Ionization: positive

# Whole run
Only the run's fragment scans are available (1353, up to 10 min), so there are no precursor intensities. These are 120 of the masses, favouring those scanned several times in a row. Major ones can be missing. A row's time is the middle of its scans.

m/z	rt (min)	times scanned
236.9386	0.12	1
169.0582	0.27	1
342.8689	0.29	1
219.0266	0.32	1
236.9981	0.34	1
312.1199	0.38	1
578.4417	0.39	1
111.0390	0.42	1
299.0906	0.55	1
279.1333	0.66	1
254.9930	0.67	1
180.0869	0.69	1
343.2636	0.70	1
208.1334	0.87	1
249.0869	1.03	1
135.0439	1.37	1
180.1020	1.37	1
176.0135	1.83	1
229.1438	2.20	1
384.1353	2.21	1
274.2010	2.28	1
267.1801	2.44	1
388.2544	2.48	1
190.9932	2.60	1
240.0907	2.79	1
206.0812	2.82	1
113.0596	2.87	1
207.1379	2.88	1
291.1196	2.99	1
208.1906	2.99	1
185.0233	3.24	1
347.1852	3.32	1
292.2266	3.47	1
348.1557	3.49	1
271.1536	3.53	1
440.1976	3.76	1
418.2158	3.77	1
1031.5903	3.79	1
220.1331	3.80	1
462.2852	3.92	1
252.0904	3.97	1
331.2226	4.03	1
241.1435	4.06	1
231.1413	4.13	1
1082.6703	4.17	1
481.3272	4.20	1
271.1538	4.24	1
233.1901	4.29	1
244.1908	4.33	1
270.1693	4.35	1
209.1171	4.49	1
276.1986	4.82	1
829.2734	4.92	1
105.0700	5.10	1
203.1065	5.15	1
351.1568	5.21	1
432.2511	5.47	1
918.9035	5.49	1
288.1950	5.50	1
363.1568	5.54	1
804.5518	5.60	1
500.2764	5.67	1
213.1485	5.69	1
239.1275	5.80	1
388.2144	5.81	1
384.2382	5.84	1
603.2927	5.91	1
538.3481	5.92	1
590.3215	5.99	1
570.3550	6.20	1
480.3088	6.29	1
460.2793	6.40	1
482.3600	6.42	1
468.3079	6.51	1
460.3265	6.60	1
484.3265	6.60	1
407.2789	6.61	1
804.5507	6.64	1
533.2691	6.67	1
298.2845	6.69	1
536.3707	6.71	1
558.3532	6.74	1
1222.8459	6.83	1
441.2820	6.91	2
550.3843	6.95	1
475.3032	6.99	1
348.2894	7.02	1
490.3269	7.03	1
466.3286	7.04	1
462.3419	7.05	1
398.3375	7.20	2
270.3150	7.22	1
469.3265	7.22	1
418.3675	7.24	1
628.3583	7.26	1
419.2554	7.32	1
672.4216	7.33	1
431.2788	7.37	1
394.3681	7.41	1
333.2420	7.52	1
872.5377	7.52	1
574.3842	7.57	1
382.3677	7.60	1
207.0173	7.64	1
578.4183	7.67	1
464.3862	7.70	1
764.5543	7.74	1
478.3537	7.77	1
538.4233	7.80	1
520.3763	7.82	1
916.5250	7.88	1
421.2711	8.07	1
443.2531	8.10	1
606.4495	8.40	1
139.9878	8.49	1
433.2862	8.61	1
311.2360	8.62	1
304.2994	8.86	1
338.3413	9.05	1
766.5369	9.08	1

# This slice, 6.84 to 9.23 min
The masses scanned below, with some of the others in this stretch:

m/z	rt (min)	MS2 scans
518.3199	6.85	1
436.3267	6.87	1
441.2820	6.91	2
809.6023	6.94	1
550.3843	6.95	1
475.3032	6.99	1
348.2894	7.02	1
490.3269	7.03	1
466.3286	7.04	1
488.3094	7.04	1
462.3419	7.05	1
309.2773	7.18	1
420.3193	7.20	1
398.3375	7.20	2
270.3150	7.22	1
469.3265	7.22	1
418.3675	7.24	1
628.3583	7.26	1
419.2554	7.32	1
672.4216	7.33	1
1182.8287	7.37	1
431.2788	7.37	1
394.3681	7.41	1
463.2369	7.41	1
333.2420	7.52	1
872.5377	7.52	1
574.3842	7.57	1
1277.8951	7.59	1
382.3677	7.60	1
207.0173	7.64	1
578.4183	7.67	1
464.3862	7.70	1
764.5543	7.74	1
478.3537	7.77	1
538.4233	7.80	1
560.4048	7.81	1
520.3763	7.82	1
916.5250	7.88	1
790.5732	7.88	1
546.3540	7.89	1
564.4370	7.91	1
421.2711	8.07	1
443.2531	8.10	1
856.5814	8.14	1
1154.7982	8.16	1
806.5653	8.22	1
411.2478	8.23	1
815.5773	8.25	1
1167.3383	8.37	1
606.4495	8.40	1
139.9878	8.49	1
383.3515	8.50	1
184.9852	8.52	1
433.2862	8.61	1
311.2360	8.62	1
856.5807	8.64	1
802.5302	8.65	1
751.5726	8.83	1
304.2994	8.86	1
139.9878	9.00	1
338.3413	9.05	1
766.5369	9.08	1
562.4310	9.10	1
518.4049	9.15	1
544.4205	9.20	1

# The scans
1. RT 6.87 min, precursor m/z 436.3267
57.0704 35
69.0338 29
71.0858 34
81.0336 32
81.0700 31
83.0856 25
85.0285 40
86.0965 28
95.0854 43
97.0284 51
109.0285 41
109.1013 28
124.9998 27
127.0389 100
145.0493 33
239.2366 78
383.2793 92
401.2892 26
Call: The ion is C22H46NO7+.
Fragment ions: 57.0704 C4H9+; 69.0338 C4H5O+; 71.0858 C5H11+; 81.0336 C5H5O+; 81.0700 C6H9+; 83.0856 C6H11+; 85.0285 C4H5O2+; 95.0854 C7H11+; 97.0284 C5H5O2+; 109.0285 C6H5O2+; 109.1013 C8H13+; 127.0389 C6H7O3+; 145.0493 C6H9O4+; 239.2366 C16H31O+; 383.2793 C22H39O5+ (2 H2O + NH3 lost); 401.2892 C22H41O6+ (H2O + NH3 lost)

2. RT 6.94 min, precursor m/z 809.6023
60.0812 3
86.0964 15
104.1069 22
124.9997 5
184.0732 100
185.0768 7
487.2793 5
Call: Tentatively the lipid PC 34:1;O2 (C42H82NO10P, [M+NH4]+).
Fragment ions: 86.0964 C5H12N+; 104.1069 C5H14NO+; 124.9997 C2H6O4P+; 184.0732 C5H15NO4P+; 487.2793 C20H44N2O9P+

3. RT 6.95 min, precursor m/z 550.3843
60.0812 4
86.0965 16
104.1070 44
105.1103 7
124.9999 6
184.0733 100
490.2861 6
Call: The ion is C28H57NO7P+. Class: Glycerophospholipids.
Fragment ions: 86.0965 C5H12N+; 104.1070 C5H14NO+; 124.9999 C2H6O4P+; 184.0733 C5H15NO4P+

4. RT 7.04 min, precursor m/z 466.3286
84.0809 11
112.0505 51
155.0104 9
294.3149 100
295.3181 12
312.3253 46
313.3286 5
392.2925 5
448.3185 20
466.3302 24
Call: Ion C23H49NO6P+, likely [M+H]+ of C23H48NO6P; structure open. Class: Glycerophospholipids.
Possible structures for C23H48NO6P [M+H]+ (probability): CCCCCCCCC=CCCCCCCCCNCCOP(=O)(O)OCC(O)CO (in silico): 0.15; something else: 0.85
Fragment ions: 84.0809 C5H10N+; 155.0104 C3H8O5P+; 294.3149 C20H40N+; 312.3253 C20H42NO+; 392.2925 C20H43NO4P+ (C3H6O2 lost); 448.3185 C23H47NO5P+ (H2O lost); 466.3302 C23H49NO6P+ precursor

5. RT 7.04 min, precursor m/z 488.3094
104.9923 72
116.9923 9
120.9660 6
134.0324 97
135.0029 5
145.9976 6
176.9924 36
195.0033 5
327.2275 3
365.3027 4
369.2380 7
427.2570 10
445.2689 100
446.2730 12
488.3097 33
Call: Appears at about the same time as scan 4, and together they fit one molecule, C23H48NO6P, as [M+H]+ there and [M+Na]+ here. Tentatively the lipid LPE O-18:1 (C23H48NO6P, [M+Na]+).

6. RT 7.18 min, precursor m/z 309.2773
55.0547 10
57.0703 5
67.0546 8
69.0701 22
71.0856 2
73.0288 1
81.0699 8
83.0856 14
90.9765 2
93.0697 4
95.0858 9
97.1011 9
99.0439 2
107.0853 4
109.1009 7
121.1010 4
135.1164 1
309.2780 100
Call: The ion is C20H37O2+.
Fragment ions: 55.0547 C4H7+; 57.0703 C4H9+; 67.0546 C5H7+; 69.0701 C5H9+; 71.0856 C5H11+; 73.0288 C3H5O2+; 81.0699 C6H9+; 83.0856 C6H11+; 93.0697 C7H9+; 95.0858 C7H11+; 97.1011 C7H13+; 99.0439 C5H7O2+; 107.0853 C8H11+; 109.1009 C8H13+; 121.1010 C9H13+; 135.1164 C10H15+; 309.2780 C20H37O2+ precursor

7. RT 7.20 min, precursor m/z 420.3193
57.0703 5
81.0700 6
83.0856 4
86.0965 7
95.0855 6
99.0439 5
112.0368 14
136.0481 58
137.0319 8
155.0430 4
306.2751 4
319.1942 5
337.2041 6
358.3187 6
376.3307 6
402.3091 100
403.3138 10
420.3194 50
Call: Ion C22H43N3NaO3+, likely [M+Na]+ of C22H43N3O3; structure open. This ion alone may not settle the call.
Fragment ions: 57.0703 C4H9+; 81.0700 C6H9+; 86.0965 C5H12N+; 95.0855 C7H11+; 99.0439 C5H7O2+; 112.0368 C3H7NNaO2+; 136.0481 C4H7N3NaO+; 137.0319 C4H6N2NaO2+; 306.2751 C15H36N3O3+; 358.3187 C21H41N3Na+ (CH2O3 lost); 376.3307 C21H43N3NaO+ (CO2 lost); 402.3091 C22H41N3NaO2+ (H2O lost); 420.3194 C22H43N3NaO3+ precursor

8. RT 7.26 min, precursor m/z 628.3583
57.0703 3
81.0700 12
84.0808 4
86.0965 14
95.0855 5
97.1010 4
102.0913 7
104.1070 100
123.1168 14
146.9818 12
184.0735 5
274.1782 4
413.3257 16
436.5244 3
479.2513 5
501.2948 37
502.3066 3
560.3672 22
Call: Candidate ion formulas, none certain: C30H56NNaO9P+, score 0.52. The first would be C30H56NO9P as [M+Na]+. Under C30H56NNaO9P+: fragment formulas: 501.2948 C24H47NaO7P+, 479.2513 C24H41NaO6P+, 146.9818 C2H5NaO4P+, 123.1168 C9H15+, 104.1070 C5H14NO+, 102.0913 C5H12NO+, 95.0855 C7H11+, 86.0965 C5H12N+, 81.0700 C6H9+. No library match.

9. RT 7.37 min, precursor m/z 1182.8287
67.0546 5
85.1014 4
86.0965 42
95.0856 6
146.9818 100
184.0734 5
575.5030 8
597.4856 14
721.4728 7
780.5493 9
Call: Low-mass fragments fit 95.0856 C7H11+, 86.0965 C5H12N+. No formula scored well. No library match.

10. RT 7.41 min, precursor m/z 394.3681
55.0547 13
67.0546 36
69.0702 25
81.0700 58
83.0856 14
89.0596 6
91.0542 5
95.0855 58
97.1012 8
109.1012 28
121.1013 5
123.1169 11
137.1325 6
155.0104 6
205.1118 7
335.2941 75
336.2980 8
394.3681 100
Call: Ion C25H48NO2+, likely [M]+ of C25H48NO2; structure open.
Fragment ions: 55.0547 C4H7+; 67.0546 C5H7+; 69.0702 C5H9+; 81.0700 C6H9+; 83.0856 C6H11+; 91.0542 C7H7+; 95.0855 C7H11+; 97.1012 C7H13+; 109.1012 C8H13+; 121.1013 C9H13+; 123.1169 C9H15+; 137.1325 C10H17+; 335.2941 C22H39O2+ (C3H9N lost); 394.3681 C25H48NO2+ precursor

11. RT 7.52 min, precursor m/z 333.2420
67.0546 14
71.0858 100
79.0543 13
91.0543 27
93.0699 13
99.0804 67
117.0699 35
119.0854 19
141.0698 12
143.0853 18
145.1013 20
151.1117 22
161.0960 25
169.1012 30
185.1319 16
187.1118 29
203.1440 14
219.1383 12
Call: The ion is C21H33O3+.
Fragment ions: 67.0546 C5H7+; 71.0858 C5H11+; 79.0543 C6H7+; 91.0543 C7H7+; 93.0699 C7H9+; 99.0804 C6H11O+; 117.0699 C9H9+; 119.0854 C9H11+; 141.0698 C11H9+; 143.0853 C11H11+; 145.1013 C11H13+; 151.1117 C10H15O+; 161.0960 C11H13O+; 169.1012 C13H13+; 185.1319 C14H17+; 187.1118 C13H15O+; 203.1440 C14H19O+; 219.1383 C14H19O2+

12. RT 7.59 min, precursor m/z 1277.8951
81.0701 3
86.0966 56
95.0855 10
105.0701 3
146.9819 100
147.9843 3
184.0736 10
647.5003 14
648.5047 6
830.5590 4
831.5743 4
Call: Low-mass fragments fit 95.0855 C7H11+, 86.0966 C5H12N+. No formula scored well. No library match.

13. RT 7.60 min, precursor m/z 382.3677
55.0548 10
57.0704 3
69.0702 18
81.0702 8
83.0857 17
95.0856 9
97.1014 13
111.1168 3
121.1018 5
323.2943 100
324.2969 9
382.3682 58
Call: Ion C24H48NO2+, likely [M]+ of C24H48NO2; structure open. Class: Organonitrogen compounds.
Fragment ions: 55.0548 C4H7+; 69.0702 C5H9+; 81.0702 C6H9+; 83.0857 C6H11+; 95.0856 C7H11+; 97.1014 C7H13+; 121.1018 C9H13+; 323.2943 C21H39O2+ (C3H9N lost); 382.3682 C24H48NO2+ precursor

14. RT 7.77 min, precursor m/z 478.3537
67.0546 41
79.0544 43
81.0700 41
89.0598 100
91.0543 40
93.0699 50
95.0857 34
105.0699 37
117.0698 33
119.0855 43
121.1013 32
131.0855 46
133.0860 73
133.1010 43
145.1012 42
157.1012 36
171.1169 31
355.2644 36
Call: Ion C28H48NO5+, likely [M+NH4]+ of C28H44O5; structure open.
Possible structures for C28H44O5 [M+NH4]+ (probability): CCC=CCC=CCC=CCC=CCC=CCC=CCCC(=O)OCCOCCOCCO (in silico): 0.21; something else: 0.79
Fragment ions: 67.0546 C5H7+; 79.0544 C6H7+; 81.0700 C6H9+; 91.0543 C7H7+; 93.0699 C7H9+; 95.0857 C7H11+; 105.0699 C8H9+; 117.0698 C9H9+; 119.0855 C9H11+; 121.1013 C9H13+; 131.0855 C10H11+; 133.1010 C10H13+; 145.1012 C11H13+; 157.1012 C12H13+; 171.1169 C13H15+

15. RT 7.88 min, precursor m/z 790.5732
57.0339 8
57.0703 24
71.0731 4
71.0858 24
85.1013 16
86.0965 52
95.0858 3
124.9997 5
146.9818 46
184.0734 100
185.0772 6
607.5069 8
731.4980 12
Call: The ion is C44H82NNaO7P+.
Fragment ions: 57.0339 C3H5O+; 57.0703 C4H9+; 71.0858 C5H11+; 85.1013 C6H13+; 86.0965 C5H12N+; 146.9818 C2H5NaO4P+; 731.4980 C41H73NaO7P+ (C3H9N lost)

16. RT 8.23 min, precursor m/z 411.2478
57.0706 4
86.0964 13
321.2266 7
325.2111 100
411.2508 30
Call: Low-mass fragments fit 86.0964 C5H12N+. Candidate ion formulas, none certain: C21H35N2O6+, score 0.18. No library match.

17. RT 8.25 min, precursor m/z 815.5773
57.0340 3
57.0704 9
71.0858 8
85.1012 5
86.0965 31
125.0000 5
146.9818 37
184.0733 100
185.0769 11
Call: Low-mass fragments fit 86.0965 C5H12N+, 85.1012 C6H13+, 71.0858 C5H11+, 57.0704 C4H9+. No formula scored well. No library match.

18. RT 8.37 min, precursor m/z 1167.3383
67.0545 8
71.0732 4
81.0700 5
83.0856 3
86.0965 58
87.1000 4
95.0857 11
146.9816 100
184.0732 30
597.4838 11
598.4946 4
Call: Low-mass fragments fit 95.0857 C7H11+, 86.0965 C5H12N+, 67.0545 C5H7+. No formula scored well. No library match.

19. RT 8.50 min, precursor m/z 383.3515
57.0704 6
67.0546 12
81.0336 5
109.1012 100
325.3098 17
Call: The ion is C24H47O3+. Class: Fatty Acyls.
Fragment ions: 57.0704 C4H9+; 67.0546 C5H7+; 81.0336 C5H5O+; 109.1012 C8H13+; 325.3098 C21H41O2+ (C3H6O lost)

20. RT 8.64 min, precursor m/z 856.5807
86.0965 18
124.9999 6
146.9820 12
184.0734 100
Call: Lipid PC 42:9 (C50H82NO8P, [M+H]+); chains and positions are not fixed.
Fragment ions: 86.0965 C5H12N+; 124.9999 C2H6O4P+; 184.0734 C5H15NO4P+

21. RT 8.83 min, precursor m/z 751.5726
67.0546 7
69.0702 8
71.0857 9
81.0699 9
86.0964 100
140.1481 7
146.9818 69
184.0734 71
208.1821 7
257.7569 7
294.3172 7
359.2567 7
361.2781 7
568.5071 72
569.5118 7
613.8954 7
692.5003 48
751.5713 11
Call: Ion C41H81N2NaO6P+, likely [M+Na]+ of C41H81N2O6P; structure open.
Fragment ions: 67.0546 C5H7+; 69.0702 C5H9+; 71.0857 C5H11+; 81.0699 C6H9+; 86.0964 C5H12N+; 146.9818 C2H5NaO4P+; 692.5003 C38H72NNaO6P+ (C3H9N lost); 751.5713 C41H81N2NaO6P+ precursor

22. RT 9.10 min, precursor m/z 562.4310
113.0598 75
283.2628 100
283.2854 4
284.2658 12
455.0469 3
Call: The ion is C30H60NO8+.
Fragment ions: 113.0598 C6H9O2+; 283.2628 C18H35O2+

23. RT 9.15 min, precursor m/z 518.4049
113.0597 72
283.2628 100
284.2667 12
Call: Ion C28H56NO7+, likely [M+NH4]+ of C28H52O7; structure open.
Possible structures for C28H52O7 [M+NH4]+ (probability): C=C(C)C(=O)OCCOCCOCCOCCOC(=O)CCCCCCCCCCCCCCC: 0.49; something else: 0.51
Fragment ions: 113.0597 C6H9O2+; 283.2628 C18H35O2+

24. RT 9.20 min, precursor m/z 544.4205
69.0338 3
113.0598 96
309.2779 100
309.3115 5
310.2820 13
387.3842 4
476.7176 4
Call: Candidate ion formulas, none certain: C30H58NO7+, score 0.72. Under C30H58NO7+: peaks explained: 309.2779 C20H37O2+, 113.0598 C6H9O2+. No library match.

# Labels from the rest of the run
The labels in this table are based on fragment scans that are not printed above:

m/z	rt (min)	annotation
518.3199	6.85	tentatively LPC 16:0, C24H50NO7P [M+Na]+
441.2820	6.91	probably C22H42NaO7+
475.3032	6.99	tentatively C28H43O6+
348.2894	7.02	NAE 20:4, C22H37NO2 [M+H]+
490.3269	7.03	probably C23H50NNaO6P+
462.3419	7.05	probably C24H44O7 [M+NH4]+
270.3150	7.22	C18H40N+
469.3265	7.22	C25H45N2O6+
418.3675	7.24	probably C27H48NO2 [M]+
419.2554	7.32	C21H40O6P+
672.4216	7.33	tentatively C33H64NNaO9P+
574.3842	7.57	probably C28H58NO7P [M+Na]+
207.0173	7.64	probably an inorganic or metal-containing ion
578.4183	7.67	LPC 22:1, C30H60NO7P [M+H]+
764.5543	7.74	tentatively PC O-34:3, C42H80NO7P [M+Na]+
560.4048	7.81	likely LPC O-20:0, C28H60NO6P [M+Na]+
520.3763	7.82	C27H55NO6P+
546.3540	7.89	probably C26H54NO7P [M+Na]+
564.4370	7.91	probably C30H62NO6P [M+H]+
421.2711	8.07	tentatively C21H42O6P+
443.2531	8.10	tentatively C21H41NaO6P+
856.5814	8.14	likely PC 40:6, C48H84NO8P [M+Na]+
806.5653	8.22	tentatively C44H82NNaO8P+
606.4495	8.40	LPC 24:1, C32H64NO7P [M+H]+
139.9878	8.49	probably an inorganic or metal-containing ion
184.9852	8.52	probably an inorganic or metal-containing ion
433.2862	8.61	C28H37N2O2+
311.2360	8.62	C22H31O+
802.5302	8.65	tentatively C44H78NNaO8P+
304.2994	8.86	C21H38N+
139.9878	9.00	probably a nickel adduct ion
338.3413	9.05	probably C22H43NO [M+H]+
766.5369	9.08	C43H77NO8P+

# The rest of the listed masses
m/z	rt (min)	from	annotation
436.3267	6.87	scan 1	C22H46NO7+
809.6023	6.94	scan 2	tentatively PC 34:1;O2, C42H82NO10P [M+NH4]+
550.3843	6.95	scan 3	C28H57NO7P+
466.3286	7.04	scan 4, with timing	probably [M+H]+ of the molecule that gives 488.3094 (tentatively LPE O-18:1)
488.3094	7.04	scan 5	tentatively LPE O-18:1, C23H48NO6P [M+Na]+
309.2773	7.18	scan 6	C20H37O2+
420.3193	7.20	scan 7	probably C22H43N3O3 [M+Na]+
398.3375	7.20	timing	probably [M+H]+ of the molecule that gives 420.3193 (C22H43N3O3)
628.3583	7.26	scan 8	unlabelled
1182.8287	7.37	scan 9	unlabelled
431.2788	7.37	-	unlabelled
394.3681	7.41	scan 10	probably C25H48NO2 [M]+
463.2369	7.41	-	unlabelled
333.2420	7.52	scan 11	C21H33O3+
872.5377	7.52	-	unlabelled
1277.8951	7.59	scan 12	unlabelled
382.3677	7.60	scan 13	probably C24H48NO2 [M]+
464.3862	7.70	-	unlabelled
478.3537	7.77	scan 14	probably C28H44O5 [M+NH4]+
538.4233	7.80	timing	probably [M+H]+ of the molecule that gives 560.4048 (likely LPC O-20:0)
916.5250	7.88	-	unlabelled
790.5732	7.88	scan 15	C44H82NNaO7P+
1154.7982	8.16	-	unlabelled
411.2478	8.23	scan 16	unlabelled
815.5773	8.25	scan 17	unlabelled
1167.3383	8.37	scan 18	unlabelled
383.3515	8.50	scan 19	C24H47O3+
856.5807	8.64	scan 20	PC 42:9, C50H82NO8P [M+H]+
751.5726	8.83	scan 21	probably C41H81N2O6P [M+Na]+
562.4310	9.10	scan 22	C30H60NO8+
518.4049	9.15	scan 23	probably C28H52O7 [M+NH4]+
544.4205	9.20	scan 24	unlabelled

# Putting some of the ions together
- At 7.04 min, 2 masses probably come from one molecule, tentatively LPE O-18:1 (C23H48NO6P): 488.3094 [M+Na]+ and 466.3286 [M+H]+.
- At 7.20 min, 2 masses probably come from one molecule, C22H43N3O3: 420.3193 [M+Na]+ and 398.3375 [M+H]+.
- At 7.81 min, 2 masses probably come from one molecule, likely LPC O-20:0 (C28H60NO6P): 560.4048 [M+Na]+ and 538.4233 [M+H]+.